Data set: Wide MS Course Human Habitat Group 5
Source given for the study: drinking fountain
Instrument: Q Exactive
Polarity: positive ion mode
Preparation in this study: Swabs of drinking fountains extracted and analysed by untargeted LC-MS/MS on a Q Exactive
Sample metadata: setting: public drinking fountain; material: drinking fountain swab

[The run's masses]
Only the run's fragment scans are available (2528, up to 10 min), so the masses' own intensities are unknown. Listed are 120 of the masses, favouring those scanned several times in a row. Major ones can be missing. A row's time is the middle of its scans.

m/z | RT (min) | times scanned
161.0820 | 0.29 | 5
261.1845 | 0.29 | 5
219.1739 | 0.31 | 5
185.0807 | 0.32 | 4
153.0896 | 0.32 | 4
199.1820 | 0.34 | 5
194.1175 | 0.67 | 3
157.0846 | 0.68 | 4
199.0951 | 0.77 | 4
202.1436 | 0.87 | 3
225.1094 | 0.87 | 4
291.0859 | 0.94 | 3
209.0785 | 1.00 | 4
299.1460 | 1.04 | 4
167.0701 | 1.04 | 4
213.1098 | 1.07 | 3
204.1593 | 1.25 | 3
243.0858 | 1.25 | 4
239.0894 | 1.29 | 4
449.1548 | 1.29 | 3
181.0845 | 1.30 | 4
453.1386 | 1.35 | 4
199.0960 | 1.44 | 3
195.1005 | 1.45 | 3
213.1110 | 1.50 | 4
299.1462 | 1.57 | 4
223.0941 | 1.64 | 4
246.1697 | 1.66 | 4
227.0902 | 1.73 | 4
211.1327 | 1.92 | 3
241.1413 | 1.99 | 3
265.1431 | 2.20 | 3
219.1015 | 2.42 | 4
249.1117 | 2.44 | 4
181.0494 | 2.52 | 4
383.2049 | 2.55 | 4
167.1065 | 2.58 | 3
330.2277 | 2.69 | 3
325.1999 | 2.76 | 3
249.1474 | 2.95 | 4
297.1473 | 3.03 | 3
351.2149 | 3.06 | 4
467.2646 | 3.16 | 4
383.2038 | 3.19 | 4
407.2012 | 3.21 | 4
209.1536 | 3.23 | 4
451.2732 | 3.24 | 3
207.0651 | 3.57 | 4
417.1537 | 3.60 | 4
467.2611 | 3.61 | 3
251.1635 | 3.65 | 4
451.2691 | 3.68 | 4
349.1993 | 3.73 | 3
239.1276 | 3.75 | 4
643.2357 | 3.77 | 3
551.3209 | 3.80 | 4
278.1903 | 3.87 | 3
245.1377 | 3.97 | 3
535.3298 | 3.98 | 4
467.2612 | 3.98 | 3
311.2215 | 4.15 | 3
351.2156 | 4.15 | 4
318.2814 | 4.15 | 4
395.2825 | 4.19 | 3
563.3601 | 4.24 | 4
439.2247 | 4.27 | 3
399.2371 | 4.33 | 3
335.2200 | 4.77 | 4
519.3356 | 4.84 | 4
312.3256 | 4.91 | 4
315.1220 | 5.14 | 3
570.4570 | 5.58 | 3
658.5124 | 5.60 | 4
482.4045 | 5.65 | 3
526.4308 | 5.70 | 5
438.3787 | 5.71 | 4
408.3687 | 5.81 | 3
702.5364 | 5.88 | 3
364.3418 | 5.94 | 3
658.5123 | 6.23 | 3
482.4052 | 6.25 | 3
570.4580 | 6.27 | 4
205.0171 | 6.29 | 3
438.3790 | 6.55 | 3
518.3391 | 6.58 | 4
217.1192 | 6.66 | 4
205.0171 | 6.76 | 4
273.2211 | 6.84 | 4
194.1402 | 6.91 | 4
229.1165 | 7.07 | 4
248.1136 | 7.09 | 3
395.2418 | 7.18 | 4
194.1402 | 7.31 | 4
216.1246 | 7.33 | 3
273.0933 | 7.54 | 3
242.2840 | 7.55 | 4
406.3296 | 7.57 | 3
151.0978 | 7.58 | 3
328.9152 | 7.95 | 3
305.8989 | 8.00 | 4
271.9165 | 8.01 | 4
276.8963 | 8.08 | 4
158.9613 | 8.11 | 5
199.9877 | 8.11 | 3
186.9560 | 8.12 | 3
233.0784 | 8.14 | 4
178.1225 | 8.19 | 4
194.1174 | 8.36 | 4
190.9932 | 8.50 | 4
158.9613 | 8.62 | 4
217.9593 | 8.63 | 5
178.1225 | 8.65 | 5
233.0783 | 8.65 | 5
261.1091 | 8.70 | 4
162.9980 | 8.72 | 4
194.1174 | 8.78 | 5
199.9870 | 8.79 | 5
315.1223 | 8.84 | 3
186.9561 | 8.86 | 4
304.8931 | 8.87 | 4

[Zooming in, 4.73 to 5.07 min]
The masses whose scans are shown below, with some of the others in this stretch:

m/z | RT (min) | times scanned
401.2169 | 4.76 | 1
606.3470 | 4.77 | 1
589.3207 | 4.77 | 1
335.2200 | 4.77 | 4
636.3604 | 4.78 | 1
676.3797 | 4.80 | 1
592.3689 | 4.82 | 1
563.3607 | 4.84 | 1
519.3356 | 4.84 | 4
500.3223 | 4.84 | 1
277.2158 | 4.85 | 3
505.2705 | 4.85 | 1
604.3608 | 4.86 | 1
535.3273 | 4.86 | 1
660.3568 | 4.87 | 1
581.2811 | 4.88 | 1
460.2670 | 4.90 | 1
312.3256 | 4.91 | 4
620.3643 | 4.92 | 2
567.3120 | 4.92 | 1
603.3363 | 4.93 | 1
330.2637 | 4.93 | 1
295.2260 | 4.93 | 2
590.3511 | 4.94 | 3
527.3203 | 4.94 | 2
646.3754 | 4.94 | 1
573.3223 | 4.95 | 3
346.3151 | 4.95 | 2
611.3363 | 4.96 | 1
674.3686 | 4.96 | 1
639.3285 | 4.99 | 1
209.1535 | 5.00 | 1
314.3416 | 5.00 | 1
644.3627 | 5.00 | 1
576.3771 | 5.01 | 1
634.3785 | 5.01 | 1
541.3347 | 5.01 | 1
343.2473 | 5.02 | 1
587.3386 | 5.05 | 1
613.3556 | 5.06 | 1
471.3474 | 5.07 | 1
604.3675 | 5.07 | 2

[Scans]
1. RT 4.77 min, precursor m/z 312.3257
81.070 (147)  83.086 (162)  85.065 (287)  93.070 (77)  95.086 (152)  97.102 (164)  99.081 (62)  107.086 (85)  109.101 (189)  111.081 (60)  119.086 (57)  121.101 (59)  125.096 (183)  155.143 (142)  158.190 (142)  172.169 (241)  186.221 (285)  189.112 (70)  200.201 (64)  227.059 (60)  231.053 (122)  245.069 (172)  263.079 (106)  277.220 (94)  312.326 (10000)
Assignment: Fragment formulas: 186.221 C12H28N+, 172.169 C10H22NO+, 109.101 C8H13+, 85.065 C5H9O+. Tentative composition C20H42NO+. (p = 0.61)

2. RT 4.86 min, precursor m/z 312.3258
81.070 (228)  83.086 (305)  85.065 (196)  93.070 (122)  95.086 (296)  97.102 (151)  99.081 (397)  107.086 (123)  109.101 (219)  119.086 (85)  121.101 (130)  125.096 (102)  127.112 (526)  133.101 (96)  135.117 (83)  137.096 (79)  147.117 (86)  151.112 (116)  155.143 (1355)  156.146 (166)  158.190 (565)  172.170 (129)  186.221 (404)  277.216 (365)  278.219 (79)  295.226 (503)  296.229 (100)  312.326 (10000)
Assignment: Composition C20H42NO+; not identified further. A better scan would help confirm this. (p = 0.91)

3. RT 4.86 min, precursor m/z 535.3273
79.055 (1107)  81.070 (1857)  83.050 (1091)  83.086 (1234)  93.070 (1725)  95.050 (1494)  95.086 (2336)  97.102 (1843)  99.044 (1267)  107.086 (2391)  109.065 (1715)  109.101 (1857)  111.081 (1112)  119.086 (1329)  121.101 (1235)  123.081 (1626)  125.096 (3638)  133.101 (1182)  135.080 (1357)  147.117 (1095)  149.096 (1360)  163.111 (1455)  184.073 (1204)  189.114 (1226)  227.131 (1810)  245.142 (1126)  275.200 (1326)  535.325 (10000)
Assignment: Low-mass fragments fit 109.101 C8H13+, 107.086 C8H11+, 97.102 C7H13+, 95.086 C7H11+, 81.070 C6H9+. Candidate ion formulas, none certain: C31H43N4O4+ 0.11. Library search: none. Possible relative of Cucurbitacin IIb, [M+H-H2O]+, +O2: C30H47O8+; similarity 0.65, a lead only.

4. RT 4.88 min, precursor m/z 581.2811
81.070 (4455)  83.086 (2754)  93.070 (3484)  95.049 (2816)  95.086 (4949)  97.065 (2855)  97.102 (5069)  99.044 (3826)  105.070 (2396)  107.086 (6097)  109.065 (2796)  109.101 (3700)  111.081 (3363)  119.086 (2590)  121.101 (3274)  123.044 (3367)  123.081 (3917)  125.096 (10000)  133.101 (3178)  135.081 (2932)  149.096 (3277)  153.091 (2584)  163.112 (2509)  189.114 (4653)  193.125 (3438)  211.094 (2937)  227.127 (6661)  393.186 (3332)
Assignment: Low-mass fragments fit 107.086 C8H11+, 99.044 C5H7O2+, 97.102 C7H13+, 95.086 C7H11+, 81.070 C6H9+. No formula scored well. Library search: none.

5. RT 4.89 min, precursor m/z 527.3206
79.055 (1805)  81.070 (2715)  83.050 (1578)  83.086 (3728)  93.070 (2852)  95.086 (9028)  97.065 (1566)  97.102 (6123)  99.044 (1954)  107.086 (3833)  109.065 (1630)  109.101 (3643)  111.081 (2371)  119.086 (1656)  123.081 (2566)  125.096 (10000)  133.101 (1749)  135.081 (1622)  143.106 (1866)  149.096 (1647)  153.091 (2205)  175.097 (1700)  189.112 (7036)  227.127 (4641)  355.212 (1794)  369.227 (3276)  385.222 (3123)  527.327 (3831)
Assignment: Low-mass fragments fit 109.101 C8H13+, 107.086 C8H11+, 97.102 C7H13+, 95.086 C7H11+, 83.086 C6H11+. Candidate ion formulas, none certain: C28H47O9+ 0.81. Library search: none.

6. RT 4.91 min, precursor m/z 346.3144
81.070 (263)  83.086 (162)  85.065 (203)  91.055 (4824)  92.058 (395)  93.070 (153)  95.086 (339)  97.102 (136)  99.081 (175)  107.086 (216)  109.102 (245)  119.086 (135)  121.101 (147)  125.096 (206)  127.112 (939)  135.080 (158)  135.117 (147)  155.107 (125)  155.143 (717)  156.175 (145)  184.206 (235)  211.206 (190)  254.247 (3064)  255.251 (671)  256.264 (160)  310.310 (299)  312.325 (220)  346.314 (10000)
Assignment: Low-mass fragments fit 127.112 C8H15O+, 109.102 C8H13+, 95.086 C7H11+, 91.055 C7H7+, 81.070 C6H9+. No formula scored well. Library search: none.

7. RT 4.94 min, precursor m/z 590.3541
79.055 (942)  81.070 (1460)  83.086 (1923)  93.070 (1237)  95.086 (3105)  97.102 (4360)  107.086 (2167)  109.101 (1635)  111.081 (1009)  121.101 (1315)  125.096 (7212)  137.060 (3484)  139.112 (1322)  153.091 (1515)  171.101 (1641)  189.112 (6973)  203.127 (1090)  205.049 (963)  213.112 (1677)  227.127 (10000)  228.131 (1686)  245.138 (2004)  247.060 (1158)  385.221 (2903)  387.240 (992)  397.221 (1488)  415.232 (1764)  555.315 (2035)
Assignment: Tentative composition C29H52NO11+.

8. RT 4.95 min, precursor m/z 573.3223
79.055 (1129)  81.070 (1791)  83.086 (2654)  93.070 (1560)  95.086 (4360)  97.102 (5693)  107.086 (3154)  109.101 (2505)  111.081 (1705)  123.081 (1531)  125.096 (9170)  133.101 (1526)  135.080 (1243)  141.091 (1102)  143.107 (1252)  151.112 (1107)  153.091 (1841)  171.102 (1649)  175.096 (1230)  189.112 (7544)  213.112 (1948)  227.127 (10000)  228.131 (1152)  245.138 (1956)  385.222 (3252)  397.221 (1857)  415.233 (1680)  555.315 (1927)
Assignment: Low-mass fragments fit 109.101 C8H13+, 107.086 C8H11+, 97.102 C7H13+, 95.086 C7H11+, 83.086 C6H11+. Candidate ion formulas, none certain: C27H50NaO11+ 0.30. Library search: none.

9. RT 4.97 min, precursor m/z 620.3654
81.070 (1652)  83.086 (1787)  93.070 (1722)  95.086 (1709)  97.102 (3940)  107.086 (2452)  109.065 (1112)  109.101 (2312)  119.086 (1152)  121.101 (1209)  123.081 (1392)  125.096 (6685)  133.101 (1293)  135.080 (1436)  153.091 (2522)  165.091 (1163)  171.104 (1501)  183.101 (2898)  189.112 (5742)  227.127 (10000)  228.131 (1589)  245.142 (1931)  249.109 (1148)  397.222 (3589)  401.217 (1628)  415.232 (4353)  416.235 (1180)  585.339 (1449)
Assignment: Tentative composition C30H54NO12+.

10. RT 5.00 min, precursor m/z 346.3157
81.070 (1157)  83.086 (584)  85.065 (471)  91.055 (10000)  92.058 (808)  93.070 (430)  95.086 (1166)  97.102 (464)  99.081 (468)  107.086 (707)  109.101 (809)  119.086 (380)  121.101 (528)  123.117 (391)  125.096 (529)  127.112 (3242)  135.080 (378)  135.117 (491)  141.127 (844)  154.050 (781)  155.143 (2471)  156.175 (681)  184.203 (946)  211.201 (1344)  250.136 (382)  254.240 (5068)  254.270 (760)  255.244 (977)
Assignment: Low-mass fragments fit 141.127 C9H17O+, 127.112 C8H15O+, 95.086 C7H11+, 91.055 C7H7+, 81.070 C6H9+. No formula scored well. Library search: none.

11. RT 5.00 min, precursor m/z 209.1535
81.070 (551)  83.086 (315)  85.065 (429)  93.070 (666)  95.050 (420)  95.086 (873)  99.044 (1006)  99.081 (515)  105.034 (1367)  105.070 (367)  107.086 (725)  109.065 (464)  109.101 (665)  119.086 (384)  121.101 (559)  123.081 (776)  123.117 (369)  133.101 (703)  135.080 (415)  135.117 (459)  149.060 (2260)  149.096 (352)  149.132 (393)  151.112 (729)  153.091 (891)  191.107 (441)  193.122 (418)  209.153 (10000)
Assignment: Precursor loses C4H8 to 153.091, C2H4O2 to 149.132. C13H21O2+; most likely C13H20O2 as [M+H]+. No structure assigned. (p = 0.89)

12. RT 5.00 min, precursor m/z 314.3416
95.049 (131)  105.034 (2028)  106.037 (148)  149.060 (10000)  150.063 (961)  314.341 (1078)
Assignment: Tentative composition C20H44NO+. A better scan would help confirm this. Much of the strong signal is not assigned to this ion.

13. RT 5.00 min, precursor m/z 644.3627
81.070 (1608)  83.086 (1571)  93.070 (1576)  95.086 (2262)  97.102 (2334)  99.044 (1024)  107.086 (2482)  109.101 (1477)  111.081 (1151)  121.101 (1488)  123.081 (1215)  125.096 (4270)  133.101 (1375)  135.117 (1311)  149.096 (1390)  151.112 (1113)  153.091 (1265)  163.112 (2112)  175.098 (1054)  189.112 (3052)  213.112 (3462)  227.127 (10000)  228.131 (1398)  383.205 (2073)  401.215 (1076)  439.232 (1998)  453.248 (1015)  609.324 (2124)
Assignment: Candidate ion formulas, none certain: C32H54NO12+ 0.65. Top candidate: [M+NH4]+ of C32H50O12. If C32H54NO12+: fragment formulas: 227.127 C12H19O4+, 213.112 C11H17O4+, 189.112 C9H17O4+, 107.086 C8H11+. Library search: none.

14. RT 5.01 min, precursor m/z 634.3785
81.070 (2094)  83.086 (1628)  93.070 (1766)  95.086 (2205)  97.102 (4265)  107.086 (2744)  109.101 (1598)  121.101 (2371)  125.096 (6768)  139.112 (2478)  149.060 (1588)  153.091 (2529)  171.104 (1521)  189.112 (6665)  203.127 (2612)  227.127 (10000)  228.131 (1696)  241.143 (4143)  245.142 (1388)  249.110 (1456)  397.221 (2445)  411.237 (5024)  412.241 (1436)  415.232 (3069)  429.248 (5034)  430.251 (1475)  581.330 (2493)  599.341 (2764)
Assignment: Precursor loses H2O + NH3 to 599.341. Tentative composition C31H56NO12+.

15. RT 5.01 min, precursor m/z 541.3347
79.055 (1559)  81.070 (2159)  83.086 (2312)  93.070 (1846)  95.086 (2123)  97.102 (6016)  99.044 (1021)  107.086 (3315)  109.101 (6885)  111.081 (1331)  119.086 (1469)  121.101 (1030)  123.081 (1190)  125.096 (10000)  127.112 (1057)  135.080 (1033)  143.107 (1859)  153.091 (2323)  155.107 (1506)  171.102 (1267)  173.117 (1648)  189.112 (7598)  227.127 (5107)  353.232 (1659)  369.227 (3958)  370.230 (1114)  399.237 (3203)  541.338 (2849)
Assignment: Candidate ion formulas, none certain: C29H49O9+ 0.51; C27H50NaO9+ 0.13. If C29H49O9+: assigned product ions: 227.127 C12H19O4+, 189.112 C9H17O4+, 109.101 C8H13+, 97.102 C7H13+. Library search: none.

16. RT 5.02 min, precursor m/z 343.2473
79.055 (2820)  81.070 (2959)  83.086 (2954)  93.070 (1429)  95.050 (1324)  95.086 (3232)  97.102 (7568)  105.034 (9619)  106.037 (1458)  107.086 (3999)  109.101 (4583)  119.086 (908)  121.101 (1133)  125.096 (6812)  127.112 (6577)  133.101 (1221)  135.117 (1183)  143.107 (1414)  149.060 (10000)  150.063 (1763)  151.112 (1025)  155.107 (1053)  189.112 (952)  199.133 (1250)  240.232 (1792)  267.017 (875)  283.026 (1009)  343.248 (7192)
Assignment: C19H35O5+; most likely C19H34O5 as [M+H]+. No structure assigned. (p = 0.77)

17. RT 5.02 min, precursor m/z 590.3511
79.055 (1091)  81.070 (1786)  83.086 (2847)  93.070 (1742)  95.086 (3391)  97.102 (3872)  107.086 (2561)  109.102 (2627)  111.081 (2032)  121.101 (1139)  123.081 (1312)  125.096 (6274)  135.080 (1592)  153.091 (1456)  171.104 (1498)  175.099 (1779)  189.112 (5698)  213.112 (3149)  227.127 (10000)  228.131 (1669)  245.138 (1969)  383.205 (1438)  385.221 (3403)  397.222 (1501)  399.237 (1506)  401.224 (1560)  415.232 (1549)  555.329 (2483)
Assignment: Low-mass fragments fit 109.102 C8H13+, 107.086 C8H11+, 97.102 C7H13+, 95.086 C7H11+, 83.086 C6H11+. Candidate ion formulas, none certain: C29H52NO11+ 0.10. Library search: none.

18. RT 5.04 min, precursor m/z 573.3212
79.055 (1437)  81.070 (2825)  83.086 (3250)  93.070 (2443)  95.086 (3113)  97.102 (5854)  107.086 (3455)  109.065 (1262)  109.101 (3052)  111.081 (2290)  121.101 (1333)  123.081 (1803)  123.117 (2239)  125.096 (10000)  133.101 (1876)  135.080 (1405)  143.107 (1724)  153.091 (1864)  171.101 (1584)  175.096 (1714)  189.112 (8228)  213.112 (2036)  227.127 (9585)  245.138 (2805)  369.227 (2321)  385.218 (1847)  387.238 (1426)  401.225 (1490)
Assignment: Candidate ion formulas, none certain: C36H45O6+ 0.83. If C36H45O6+: fragment formulas: 227.127 C12H19O4+, 189.112 C9H17O4+, 107.086 C8H11+, 97.102 C7H13+, 95.086 C7H11+, 83.086 C6H11+. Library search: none.

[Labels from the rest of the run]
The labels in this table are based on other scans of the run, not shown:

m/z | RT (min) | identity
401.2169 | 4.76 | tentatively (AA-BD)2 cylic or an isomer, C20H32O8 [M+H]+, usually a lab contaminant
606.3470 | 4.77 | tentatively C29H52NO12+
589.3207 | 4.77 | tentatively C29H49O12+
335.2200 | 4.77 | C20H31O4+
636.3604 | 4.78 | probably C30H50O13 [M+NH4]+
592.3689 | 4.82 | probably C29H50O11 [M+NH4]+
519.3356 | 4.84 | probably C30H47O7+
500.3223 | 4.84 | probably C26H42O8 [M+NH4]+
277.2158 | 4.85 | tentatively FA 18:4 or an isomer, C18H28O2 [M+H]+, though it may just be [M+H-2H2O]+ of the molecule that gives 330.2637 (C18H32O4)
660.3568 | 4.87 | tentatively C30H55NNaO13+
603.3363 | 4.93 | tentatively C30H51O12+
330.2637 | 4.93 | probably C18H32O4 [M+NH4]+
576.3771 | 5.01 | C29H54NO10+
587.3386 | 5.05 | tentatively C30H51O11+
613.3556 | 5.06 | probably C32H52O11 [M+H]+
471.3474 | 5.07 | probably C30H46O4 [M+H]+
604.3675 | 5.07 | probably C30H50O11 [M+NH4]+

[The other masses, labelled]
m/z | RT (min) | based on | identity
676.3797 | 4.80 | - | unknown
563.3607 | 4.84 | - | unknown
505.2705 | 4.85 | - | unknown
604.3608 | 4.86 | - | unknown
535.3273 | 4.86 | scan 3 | unknown
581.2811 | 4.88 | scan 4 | unknown
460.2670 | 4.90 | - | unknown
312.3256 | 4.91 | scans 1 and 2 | tentatively C20H42NO+
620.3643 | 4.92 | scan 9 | tentatively C30H54NO12+
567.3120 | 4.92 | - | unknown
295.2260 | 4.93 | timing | probably [M+H-H2O]+ of the molecule that gives 330.2637 (C18H32O4)
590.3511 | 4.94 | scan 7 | tentatively C29H52NO11+
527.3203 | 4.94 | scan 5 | unknown
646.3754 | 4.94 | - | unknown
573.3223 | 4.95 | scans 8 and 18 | unknown
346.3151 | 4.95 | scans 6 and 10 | unknown
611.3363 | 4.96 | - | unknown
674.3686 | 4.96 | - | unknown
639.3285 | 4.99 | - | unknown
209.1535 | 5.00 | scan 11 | probably C13H20O2 [M+H]+
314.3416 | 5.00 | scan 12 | tentatively C20H44NO+ (the spectrum may be mixed)
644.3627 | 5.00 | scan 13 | unknown
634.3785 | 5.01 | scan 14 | tentatively C31H56NO12+
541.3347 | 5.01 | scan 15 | unknown
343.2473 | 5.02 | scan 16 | probably C19H34O5 [M+H]+

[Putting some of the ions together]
- At 4.93 min, 2 masses probably come from one molecule, C18H32O4: 330.2637 [M+NH4]+ and 295.2260 [M+H-H2O]+.